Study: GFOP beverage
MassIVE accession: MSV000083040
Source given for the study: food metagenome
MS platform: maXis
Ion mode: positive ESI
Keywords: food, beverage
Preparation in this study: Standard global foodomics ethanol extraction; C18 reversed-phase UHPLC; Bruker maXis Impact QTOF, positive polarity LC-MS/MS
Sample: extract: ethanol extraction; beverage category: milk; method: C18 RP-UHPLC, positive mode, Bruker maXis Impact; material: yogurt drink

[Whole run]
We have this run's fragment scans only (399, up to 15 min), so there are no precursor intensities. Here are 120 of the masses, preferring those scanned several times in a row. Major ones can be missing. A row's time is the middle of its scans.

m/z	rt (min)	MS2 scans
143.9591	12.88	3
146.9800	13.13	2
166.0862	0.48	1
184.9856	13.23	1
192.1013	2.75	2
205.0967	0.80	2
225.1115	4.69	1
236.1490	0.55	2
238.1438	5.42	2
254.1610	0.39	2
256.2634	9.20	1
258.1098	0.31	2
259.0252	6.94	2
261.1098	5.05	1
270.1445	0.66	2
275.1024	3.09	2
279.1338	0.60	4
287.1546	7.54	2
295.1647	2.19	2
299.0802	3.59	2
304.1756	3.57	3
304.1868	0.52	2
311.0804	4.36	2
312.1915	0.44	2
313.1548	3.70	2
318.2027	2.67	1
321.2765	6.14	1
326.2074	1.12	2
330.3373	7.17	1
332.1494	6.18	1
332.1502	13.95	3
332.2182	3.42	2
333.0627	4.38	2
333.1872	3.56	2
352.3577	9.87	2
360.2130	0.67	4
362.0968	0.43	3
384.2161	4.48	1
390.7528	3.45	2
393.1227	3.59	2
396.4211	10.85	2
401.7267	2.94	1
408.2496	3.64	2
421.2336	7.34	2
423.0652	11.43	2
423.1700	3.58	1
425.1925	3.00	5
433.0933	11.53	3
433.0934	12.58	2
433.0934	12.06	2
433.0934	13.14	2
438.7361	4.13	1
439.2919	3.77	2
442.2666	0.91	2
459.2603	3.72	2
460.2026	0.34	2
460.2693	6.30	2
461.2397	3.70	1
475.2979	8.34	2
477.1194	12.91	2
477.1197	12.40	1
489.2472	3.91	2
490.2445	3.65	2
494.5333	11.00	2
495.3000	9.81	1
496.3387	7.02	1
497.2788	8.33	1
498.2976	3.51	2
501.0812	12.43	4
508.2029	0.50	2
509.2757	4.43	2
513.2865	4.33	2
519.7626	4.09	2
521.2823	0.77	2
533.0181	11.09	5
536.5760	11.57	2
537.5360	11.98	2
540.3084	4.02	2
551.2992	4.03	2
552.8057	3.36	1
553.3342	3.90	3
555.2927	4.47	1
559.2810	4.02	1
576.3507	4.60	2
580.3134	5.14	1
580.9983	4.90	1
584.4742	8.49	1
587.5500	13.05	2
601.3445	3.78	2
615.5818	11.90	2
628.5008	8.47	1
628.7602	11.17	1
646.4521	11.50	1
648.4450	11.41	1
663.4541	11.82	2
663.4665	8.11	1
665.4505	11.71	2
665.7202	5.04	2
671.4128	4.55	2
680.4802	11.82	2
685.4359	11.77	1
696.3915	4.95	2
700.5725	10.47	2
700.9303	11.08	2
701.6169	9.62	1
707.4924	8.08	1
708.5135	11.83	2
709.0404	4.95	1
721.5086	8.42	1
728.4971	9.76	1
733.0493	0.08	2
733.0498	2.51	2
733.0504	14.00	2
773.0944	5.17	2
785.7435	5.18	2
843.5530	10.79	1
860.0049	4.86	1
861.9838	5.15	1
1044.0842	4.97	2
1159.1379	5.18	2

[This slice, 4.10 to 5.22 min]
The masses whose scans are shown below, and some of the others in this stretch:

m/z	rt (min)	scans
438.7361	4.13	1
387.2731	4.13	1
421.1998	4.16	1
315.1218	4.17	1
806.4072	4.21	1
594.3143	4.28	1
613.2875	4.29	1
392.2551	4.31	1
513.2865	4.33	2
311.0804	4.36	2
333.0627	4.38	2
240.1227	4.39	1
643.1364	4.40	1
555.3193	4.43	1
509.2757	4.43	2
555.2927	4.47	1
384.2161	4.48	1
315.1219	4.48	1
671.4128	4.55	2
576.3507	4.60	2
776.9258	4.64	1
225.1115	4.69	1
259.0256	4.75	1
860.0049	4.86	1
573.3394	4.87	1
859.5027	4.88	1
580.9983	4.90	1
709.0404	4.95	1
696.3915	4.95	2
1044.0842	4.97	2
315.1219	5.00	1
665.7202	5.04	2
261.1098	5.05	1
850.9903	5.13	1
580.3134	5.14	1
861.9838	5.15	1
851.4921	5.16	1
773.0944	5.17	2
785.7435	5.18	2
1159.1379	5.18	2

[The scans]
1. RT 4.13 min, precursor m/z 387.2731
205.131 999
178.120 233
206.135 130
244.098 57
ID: The ion is C20H36N4NaO2+. Estimated probability 0.98.
Peak assignments:
- m/z 205.131 C10H18N2NaO+
- m/z 178.120 C9H17NNaO+

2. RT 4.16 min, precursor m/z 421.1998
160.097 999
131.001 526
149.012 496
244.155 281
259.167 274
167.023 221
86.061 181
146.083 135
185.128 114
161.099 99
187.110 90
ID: Fragments with one fitting formula: 160.097 C7H14NO3+, 86.061 C4H8NO+. No confident formula. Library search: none.

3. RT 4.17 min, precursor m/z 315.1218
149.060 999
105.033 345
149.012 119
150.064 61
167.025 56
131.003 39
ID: [M+H]+ of C18H18O5: Diethylene glycol dibenzoate, O=C(OCCOCCOC(=O)c1ccccc1)c1ccccc1, or an isomer much like it. Estimated probability 0.94.
Peak assignments:
- m/z 149.060 C9H9O2+
- m/z 105.033 C7H5O+
Possible structures for C18H18O5 [M+H]+ (probability):
- 0.41 Diethylene glycol dibenzoate, O=C(OCCOCCOC(=O)c1ccccc1)c1ccccc1
- 0.59 not listed

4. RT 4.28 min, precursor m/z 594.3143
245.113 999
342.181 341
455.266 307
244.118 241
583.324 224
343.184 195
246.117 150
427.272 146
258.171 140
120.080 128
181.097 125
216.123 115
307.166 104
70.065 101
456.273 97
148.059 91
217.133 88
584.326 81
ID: Fragments with one fitting formula: 120.080 C8H10N+, 70.065 C4H8N+. No confident formula. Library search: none.

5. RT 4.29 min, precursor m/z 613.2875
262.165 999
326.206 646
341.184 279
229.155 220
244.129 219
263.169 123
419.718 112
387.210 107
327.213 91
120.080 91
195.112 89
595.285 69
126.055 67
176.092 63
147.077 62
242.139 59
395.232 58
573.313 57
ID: Fragments with one fitting formula: 126.055 C6H8NO2+, 120.080 C8H10N+. No confident formula. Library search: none.

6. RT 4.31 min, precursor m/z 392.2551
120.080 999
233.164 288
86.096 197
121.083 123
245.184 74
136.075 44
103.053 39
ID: Tentatively Phe-Leu-Ile, CCC(C)C(NC(=O)C(CC(C)C)NC(=O)C(N)Cc1ccccc1)C(=O)O or a related isomer (C21H33N3O4, [M+H]+). Estimated probability 0.53.
Peak assignments:
- m/z 245.184 C12H25N2O3+
- m/z 233.164 C14H21N2O+
- m/z 136.075 C8H10NO+
- m/z 120.080 C8H10N+
- m/z 86.096 C5H12N+

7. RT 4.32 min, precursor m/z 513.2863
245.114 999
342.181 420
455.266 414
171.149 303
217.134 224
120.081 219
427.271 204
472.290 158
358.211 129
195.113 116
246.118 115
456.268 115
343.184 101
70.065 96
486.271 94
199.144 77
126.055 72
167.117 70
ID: Fragments with one fitting formula: 120.081 C8H10N+, 70.065 C4H8N+. Possible markers: 120.081 (phenylalanine immonium). No confident formula. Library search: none.

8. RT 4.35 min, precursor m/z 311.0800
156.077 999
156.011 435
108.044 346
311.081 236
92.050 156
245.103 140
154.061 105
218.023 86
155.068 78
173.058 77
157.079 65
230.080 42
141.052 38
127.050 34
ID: [M+H]+ of C12H14N4O4S, probably Sulfadimethoxine, COc1cc(NS(=O)(=O)c2ccc(N)cc2)nc(OC)n1. Estimated probability 0.79.
Peak assignments:
- m/z 311.081 C12H15N4O4S+ (precursor)
- m/z 245.103 C12H13N4O2+
- m/z 218.023 C6H8N3O4S+ from *S(=O)(=O)Nc1cc(OC)nc(OC)n1
- m/z 156.077 C6H10N3O2+ from *Nc1cc(OC)nc(OC)n1
- m/z 156.011 C6H6NO2S+ from *S(=O)(=O)c1ccc(N)cc1
- m/z 154.061 C6H8N3O2+ from *Nc1cc(OC)nc(OC)n1
- m/z 108.044 C6H6NO+
- m/z 92.050 C6H6N+ from *c1ccc(N)cc1
Possible structures for C12H14N4O4S [M+H]+ (probability):
- 0.79 Sulfadimethoxine, COc1cc(NS(=O)(=O)c2ccc(N)cc2)nc(OC)n1
- 0.09 sulphamoprine, COc1cc(OC)nc(NS(=O)(=O)c2ccc(N)cc2)n1
- 0.05 Sulfadoxine, COc1ncnc(NS(=O)(=O)c2ccc(N)cc2)c1OC
- 0.07 not listed

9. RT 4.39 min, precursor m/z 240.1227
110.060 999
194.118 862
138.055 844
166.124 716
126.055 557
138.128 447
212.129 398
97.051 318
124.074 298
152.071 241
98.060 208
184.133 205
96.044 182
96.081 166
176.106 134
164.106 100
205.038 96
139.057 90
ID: The ion is C12H18NO4+. Estimated probability 0.98.
Peak assignments:
- m/z 194.118 C11H16NO2+
- m/z 184.133 C10H18NO2+
- m/z 176.106 C11H14NO+
- m/z 164.106 C10H14NO+
- m/z 152.071 C8H10NO2+
- m/z 138.055 C7H8NO2+
- m/z 126.055 C6H8NO2+
- m/z 110.060 C6H8NO+
- m/z 98.060 C5H8NO+
- m/z 96.081 C6H10N+
- m/z 96.044 C5H6NO+

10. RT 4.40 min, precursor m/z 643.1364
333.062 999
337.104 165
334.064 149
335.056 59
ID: Elutes with scan 8, and the two masses fit one molecule, C12H14N4O4S, as [M+H]+ there and [2M+Na]+ here. That would make the ion C24H28N8NaO8S2+.

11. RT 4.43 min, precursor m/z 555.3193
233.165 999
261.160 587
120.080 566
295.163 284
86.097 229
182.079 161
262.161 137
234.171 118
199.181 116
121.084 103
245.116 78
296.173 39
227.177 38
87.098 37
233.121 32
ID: The ion is C30H43N4O6+. Estimated probability 1.00.
Peak assignments:
- m/z 295.163 C15H23N2O4+
- m/z 261.160 C15H21N2O2+
- m/z 233.165 C14H21N2O+
- m/z 182.079 C7H10N4O2+•
- m/z 120.080 C8H10N+
- m/z 86.097 C5H12N+

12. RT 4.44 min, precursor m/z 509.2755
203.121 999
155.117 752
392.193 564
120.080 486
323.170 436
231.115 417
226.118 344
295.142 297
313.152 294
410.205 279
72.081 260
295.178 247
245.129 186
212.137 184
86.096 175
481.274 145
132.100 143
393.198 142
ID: Fragments with one fitting formula: 120.080 C8H10N+, 86.096 C5H12N+, 72.081 C4H10N+. Possible markers: 120.080 (phenylalanine immonium), 86.096 (leucine or isoleucine immonium). No confident formula. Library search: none.

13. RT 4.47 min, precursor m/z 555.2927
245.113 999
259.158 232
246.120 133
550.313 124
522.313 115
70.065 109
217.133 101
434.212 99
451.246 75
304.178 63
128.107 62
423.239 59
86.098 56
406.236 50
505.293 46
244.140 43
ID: Fragments with one fitting formula: 128.107 C7H14NO+, 70.065 C4H8N+. No confident formula. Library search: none.

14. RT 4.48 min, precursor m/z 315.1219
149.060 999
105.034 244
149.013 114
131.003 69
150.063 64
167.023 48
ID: [M+H]+ of C18H18O5: Diethylene glycol dibenzoate, O=C(OCCOCCOC(=O)c1ccccc1)c1ccccc1, or an isomer much like it. Estimated probability 0.94.
Peak assignments:
- m/z 149.060 C9H9O2+
- m/z 105.034 C7H5O+
Possible structures for C18H18O5 [M+H]+ (probability):
- 0.41 Diethylene glycol dibenzoate, O=C(OCCOCCOC(=O)c1ccccc1)c1ccccc1
- 0.59 not listed

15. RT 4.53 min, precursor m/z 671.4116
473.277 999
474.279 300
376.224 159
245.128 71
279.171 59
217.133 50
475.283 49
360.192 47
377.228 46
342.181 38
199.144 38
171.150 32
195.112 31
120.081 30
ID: Tentatively CC(C)CC(NC(=O)C(Cc1ccccc1)NC(=O)C1CCCN1C(=O)C1CCCN1C(=O)C(NC(=O)C(N)C(C)C)C(C)C)C(=O)O or a related isomer (C35H54N6O7, [M+H]+). Estimated probability 0.58.
Peak assignments:
- m/z 473.277 C25H37N4O5+
- m/z 360.192 C19H26N3O4+
- m/z 279.171 C15H23N2O3+
- m/z 245.128 C14H17N2O2+
- m/z 217.133 C13H17N2O+

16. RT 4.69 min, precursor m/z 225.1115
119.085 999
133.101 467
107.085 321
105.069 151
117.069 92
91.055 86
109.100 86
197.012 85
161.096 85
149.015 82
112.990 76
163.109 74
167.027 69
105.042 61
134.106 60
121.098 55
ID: Ion C12H17O4+, likely [M+H]+ of C12H16O4; structure open. Estimated probability 0.97.
Peak assignments:
- m/z 161.096 C11H13O+
- m/z 133.101 C10H13+
- m/z 119.085 C9H11+
- m/z 117.069 C9H9+
- m/z 109.100 C8H13+
- m/z 107.085 C8H11+
- m/z 105.069 C8H9+
- m/z 91.055 C7H7+
Possible structures for C12H16O4 [M+H]+ (probability):
- 0.07 adamantane-1,3-dicarboxylic acid, O=C(O)C12CC3CC(C1)CC(C(=O)O)(C3)C2
- 0.06 CC1OC(=O)C23CC(C)(O)OC2C=CCC13
- 0.04 Vibralactone B, CC(C)=CCC12C(=O)OC1CC1(CO)OC12
- 0.83 not listed

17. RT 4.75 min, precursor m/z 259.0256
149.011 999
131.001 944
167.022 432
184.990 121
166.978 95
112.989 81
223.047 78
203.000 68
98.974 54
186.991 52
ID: Likely metal adduct ion. Estimated probability 0.82.

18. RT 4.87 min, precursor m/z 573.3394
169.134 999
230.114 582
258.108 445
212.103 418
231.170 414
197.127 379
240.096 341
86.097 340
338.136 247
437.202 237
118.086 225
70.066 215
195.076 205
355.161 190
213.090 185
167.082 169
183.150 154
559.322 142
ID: Fragments with one fitting formula: 169.134 C9H17N2O+, 118.086 C5H12NO2+, 86.097 C5H12N+. Possible markers: 86.097 (leucine or isoleucine immonium). Candidate ion formulas, none certain: C28H49N2O10+, score 0.10. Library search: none.

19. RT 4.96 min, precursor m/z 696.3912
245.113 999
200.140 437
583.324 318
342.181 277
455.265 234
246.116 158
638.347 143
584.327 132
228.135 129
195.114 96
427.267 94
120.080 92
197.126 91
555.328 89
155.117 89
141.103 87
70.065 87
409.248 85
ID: Fragments with one fitting formula: 141.103 C7H13N2O+, 120.080 C8H10N+, 70.065 C4H8N+. No confident formula. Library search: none.

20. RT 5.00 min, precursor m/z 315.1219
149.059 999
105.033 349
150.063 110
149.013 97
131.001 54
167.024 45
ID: [M+H]+ of C18H18O5: Diethylene glycol dibenzoate, O=C(OCCOCCOC(=O)c1ccccc1)c1ccccc1, or an isomer much like it. Estimated probability 0.94.
Peak assignments:
- m/z 149.059 C9H9O2+
- m/z 105.033 C7H5O+
Possible structures for C18H18O5 [M+H]+ (probability):
- 0.41 Diethylene glycol dibenzoate, O=C(OCCOCCOC(=O)c1ccccc1)c1ccccc1
- 0.59 not listed

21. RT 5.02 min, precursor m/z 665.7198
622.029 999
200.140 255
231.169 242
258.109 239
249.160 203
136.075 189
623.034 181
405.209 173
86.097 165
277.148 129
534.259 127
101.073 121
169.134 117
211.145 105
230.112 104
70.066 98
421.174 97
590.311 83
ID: Fragments with one fitting formula: 169.134 C9H17N2O+, 86.097 C5H12N+. Possible markers: 86.097 (leucine or isoleucine immonium). No confident formula. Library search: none.

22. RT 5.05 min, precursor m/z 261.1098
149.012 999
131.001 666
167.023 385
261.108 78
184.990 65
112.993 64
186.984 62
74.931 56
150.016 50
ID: Reads as calcium adduct ion (CaC7H22N2O4Na+). Estimated probability 0.60.

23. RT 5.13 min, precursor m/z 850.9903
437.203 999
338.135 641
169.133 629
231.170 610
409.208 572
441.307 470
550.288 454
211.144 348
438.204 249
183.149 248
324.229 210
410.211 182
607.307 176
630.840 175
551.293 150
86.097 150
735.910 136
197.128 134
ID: Fragments with one fitting formula: 169.133 C9H17N2O+, 86.097 C5H12N+. Possible markers: 86.097 (leucine or isoleucine immonium). No confident formula. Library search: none.

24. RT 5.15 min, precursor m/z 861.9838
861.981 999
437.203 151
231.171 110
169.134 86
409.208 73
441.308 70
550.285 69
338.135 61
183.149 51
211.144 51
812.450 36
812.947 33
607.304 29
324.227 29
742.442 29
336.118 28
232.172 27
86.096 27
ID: Fragments with one fitting formula: 169.134 C9H17N2O+, 86.096 C5H12N+. Possible markers: 86.096 (leucine or isoleucine immonium). No confident formula. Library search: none.

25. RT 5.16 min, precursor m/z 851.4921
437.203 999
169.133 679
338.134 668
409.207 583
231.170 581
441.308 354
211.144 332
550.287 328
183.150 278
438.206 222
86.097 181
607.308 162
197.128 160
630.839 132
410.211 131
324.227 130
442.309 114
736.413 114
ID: Fragments with one fitting formula: 86.097 C5H12N+. Possible markers: 86.097 (leucine or isoleucine immonium). No confident formula. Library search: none.

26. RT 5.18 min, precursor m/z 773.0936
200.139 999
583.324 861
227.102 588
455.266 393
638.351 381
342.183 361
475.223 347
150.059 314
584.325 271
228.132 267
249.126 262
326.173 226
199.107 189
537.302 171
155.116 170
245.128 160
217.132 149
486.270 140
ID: No confident formula. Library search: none.

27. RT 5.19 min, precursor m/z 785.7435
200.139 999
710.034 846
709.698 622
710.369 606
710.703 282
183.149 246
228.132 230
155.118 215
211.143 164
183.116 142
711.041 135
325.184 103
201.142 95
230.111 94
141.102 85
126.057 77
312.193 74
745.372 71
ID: Fragments with one fitting formula: 155.118 C8H15N2O+, 141.102 C7H13N2O+. No confident formula. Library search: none.

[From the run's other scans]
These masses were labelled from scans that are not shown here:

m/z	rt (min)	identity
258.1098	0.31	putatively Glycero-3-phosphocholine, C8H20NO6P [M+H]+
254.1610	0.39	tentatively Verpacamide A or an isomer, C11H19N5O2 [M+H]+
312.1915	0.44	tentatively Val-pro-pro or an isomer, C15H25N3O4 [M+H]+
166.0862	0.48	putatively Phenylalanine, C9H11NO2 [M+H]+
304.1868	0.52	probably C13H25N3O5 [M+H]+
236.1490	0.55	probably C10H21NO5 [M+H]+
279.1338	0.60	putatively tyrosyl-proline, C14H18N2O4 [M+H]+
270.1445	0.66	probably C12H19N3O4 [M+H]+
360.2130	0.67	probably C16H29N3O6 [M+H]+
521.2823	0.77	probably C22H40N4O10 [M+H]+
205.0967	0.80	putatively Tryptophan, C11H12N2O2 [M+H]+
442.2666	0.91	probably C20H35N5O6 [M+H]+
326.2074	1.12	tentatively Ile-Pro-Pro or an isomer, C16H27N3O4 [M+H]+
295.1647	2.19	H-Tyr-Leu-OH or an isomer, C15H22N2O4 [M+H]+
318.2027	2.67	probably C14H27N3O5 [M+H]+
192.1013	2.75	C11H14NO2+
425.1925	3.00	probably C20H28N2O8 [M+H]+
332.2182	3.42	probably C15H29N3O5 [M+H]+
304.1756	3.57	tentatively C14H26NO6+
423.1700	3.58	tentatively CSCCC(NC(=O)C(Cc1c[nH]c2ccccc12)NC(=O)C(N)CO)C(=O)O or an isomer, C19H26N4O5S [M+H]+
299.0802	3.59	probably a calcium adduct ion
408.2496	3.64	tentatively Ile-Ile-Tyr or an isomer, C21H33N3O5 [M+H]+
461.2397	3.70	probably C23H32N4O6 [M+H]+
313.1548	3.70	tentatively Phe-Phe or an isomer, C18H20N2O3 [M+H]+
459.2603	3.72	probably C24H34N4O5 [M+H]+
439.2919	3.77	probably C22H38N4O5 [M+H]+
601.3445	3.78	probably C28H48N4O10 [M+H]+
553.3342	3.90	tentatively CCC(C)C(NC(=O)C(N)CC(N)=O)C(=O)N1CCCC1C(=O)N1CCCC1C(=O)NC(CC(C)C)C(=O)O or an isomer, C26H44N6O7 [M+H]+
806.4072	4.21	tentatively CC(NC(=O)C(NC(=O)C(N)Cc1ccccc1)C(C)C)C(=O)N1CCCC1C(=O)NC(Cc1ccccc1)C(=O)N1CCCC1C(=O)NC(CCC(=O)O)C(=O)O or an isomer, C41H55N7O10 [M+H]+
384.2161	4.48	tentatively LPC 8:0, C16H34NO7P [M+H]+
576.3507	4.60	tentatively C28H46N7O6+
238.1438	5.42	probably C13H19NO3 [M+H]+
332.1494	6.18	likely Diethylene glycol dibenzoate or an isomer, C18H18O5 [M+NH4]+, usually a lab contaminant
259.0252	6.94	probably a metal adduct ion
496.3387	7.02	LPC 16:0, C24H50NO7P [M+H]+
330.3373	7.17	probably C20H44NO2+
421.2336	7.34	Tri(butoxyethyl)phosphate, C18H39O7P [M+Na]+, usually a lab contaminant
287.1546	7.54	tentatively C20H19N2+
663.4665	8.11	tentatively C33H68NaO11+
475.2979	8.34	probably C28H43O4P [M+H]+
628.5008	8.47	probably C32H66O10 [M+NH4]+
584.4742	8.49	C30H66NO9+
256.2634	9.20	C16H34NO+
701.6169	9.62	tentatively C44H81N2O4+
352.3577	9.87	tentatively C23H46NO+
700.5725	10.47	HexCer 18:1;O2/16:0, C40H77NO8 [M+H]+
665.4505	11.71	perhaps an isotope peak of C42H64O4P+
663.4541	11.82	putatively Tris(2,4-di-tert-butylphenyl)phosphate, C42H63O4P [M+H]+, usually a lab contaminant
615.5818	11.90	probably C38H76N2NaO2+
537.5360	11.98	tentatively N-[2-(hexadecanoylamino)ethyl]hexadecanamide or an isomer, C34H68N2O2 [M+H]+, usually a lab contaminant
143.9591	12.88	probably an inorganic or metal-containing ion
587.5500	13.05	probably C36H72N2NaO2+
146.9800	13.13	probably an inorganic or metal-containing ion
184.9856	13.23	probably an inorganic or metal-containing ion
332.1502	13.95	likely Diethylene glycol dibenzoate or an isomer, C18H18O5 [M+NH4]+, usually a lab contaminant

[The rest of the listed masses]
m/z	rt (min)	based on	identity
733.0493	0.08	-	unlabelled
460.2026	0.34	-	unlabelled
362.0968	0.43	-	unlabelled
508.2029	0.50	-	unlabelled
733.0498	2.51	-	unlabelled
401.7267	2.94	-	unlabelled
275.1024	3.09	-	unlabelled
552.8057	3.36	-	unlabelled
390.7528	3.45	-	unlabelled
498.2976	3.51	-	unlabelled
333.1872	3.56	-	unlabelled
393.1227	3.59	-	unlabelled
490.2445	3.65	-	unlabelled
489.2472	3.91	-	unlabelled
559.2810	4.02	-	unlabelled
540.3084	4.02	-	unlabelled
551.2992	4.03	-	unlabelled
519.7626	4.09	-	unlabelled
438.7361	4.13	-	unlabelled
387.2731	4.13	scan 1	C20H36N4NaO2+
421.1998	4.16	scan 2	unlabelled
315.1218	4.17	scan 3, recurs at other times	Diethylene glycol dibenzoate or an isomer, C18H18O5 [M+H]+, usually a lab contaminant (perhaps background, or a peak's tail)
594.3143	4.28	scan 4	unlabelled
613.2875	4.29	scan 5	unlabelled
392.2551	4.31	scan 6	tentatively Phe-Leu-Ile or an isomer, C21H33N3O4 [M+H]+
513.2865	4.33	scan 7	unlabelled
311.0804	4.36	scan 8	likely Sulfadimethoxine, C12H14N4O4S [M+H]+, often an added standard
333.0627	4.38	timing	probably [M+Na]+ of the molecule that gives 311.0804 (likely Sulfadimethoxine), often an added standard
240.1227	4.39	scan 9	C12H18NO4+
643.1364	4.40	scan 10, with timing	probably [2M+Na]+ of the molecule that gives 311.0804 (likely Sulfadimethoxine), often an added standard
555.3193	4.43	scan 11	C30H43N4O6+
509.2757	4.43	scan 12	unlabelled
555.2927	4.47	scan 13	unlabelled
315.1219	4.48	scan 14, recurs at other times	Diethylene glycol dibenzoate or an isomer, C18H18O5 [M+H]+, usually a lab contaminant (perhaps background, or a peak's tail)
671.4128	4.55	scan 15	tentatively CC(C)CC(NC(=O)C(Cc1ccccc1)NC(=O)C1CCCN1C(=O)C1CCCN1C(=O)C(NC(=O)C(N)C(C)C)C(C)C)C(=O)O or an isomer, C35H54N6O7 [M+H]+
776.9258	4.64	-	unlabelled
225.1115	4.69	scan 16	probably C12H16O4 [M+H]+
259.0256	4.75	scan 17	probably a metal adduct ion
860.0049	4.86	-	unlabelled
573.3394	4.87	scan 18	unlabelled
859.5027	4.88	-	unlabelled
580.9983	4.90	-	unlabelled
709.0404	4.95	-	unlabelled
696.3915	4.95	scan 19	unlabelled
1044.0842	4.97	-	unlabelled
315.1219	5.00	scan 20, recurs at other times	Diethylene glycol dibenzoate or an isomer, C18H18O5 [M+H]+, usually a lab contaminant (perhaps background, or a peak's tail)
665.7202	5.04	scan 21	unlabelled
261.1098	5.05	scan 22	probably a calcium adduct ion
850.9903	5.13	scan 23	unlabelled
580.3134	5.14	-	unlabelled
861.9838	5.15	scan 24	unlabelled
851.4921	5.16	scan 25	unlabelled
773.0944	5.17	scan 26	unlabelled
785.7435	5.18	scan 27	unlabelled
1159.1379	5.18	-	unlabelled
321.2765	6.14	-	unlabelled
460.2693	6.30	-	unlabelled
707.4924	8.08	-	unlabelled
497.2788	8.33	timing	probably [M+Na]+ of the molecule that gives 475.2979 (C28H43O4P)
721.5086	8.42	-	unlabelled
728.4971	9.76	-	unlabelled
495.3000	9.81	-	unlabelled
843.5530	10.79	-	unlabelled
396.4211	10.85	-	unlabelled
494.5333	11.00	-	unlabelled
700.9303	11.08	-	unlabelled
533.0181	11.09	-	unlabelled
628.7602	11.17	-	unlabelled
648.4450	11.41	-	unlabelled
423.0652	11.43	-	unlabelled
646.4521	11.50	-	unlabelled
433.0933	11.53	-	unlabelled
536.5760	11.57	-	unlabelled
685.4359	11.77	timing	probably [M+Na]+ of the molecule that gives 663.4541 (putatively Tris(2,4-di-tert-butylphenyl)phosphate), usually a lab contaminant
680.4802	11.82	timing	probably [M+NH4]+ of the molecule that gives 663.4541 (putatively Tris(2,4-di-tert-butylphenyl)phosphate), usually a lab contaminant
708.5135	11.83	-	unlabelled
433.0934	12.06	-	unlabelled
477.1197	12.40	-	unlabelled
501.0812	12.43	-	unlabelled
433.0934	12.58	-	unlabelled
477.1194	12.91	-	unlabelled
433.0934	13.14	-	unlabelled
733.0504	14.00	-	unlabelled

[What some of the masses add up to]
- At 4.36 min, 3 masses probably come from one molecule, likely Sulfadimethoxine (C12H14N4O4S), often an added standard: 311.0804 [M+H]+, 333.0627 [M+Na]+ and 643.1364 [2M+Na]+.
- At 8.34 min, 2 masses probably come from one molecule, C28H43O4P: 475.2979 [M+H]+ and 497.2788 [M+Na]+.
- At 11.82 min, 3 masses probably come from one molecule, putatively Tris(2,4-di-tert-butylphenyl)phosphate (C42H63O4P), usually a lab contaminant: 663.4541 [M+H]+, 685.4359 [M+Na]+ and 680.4802 [M+NH4]+.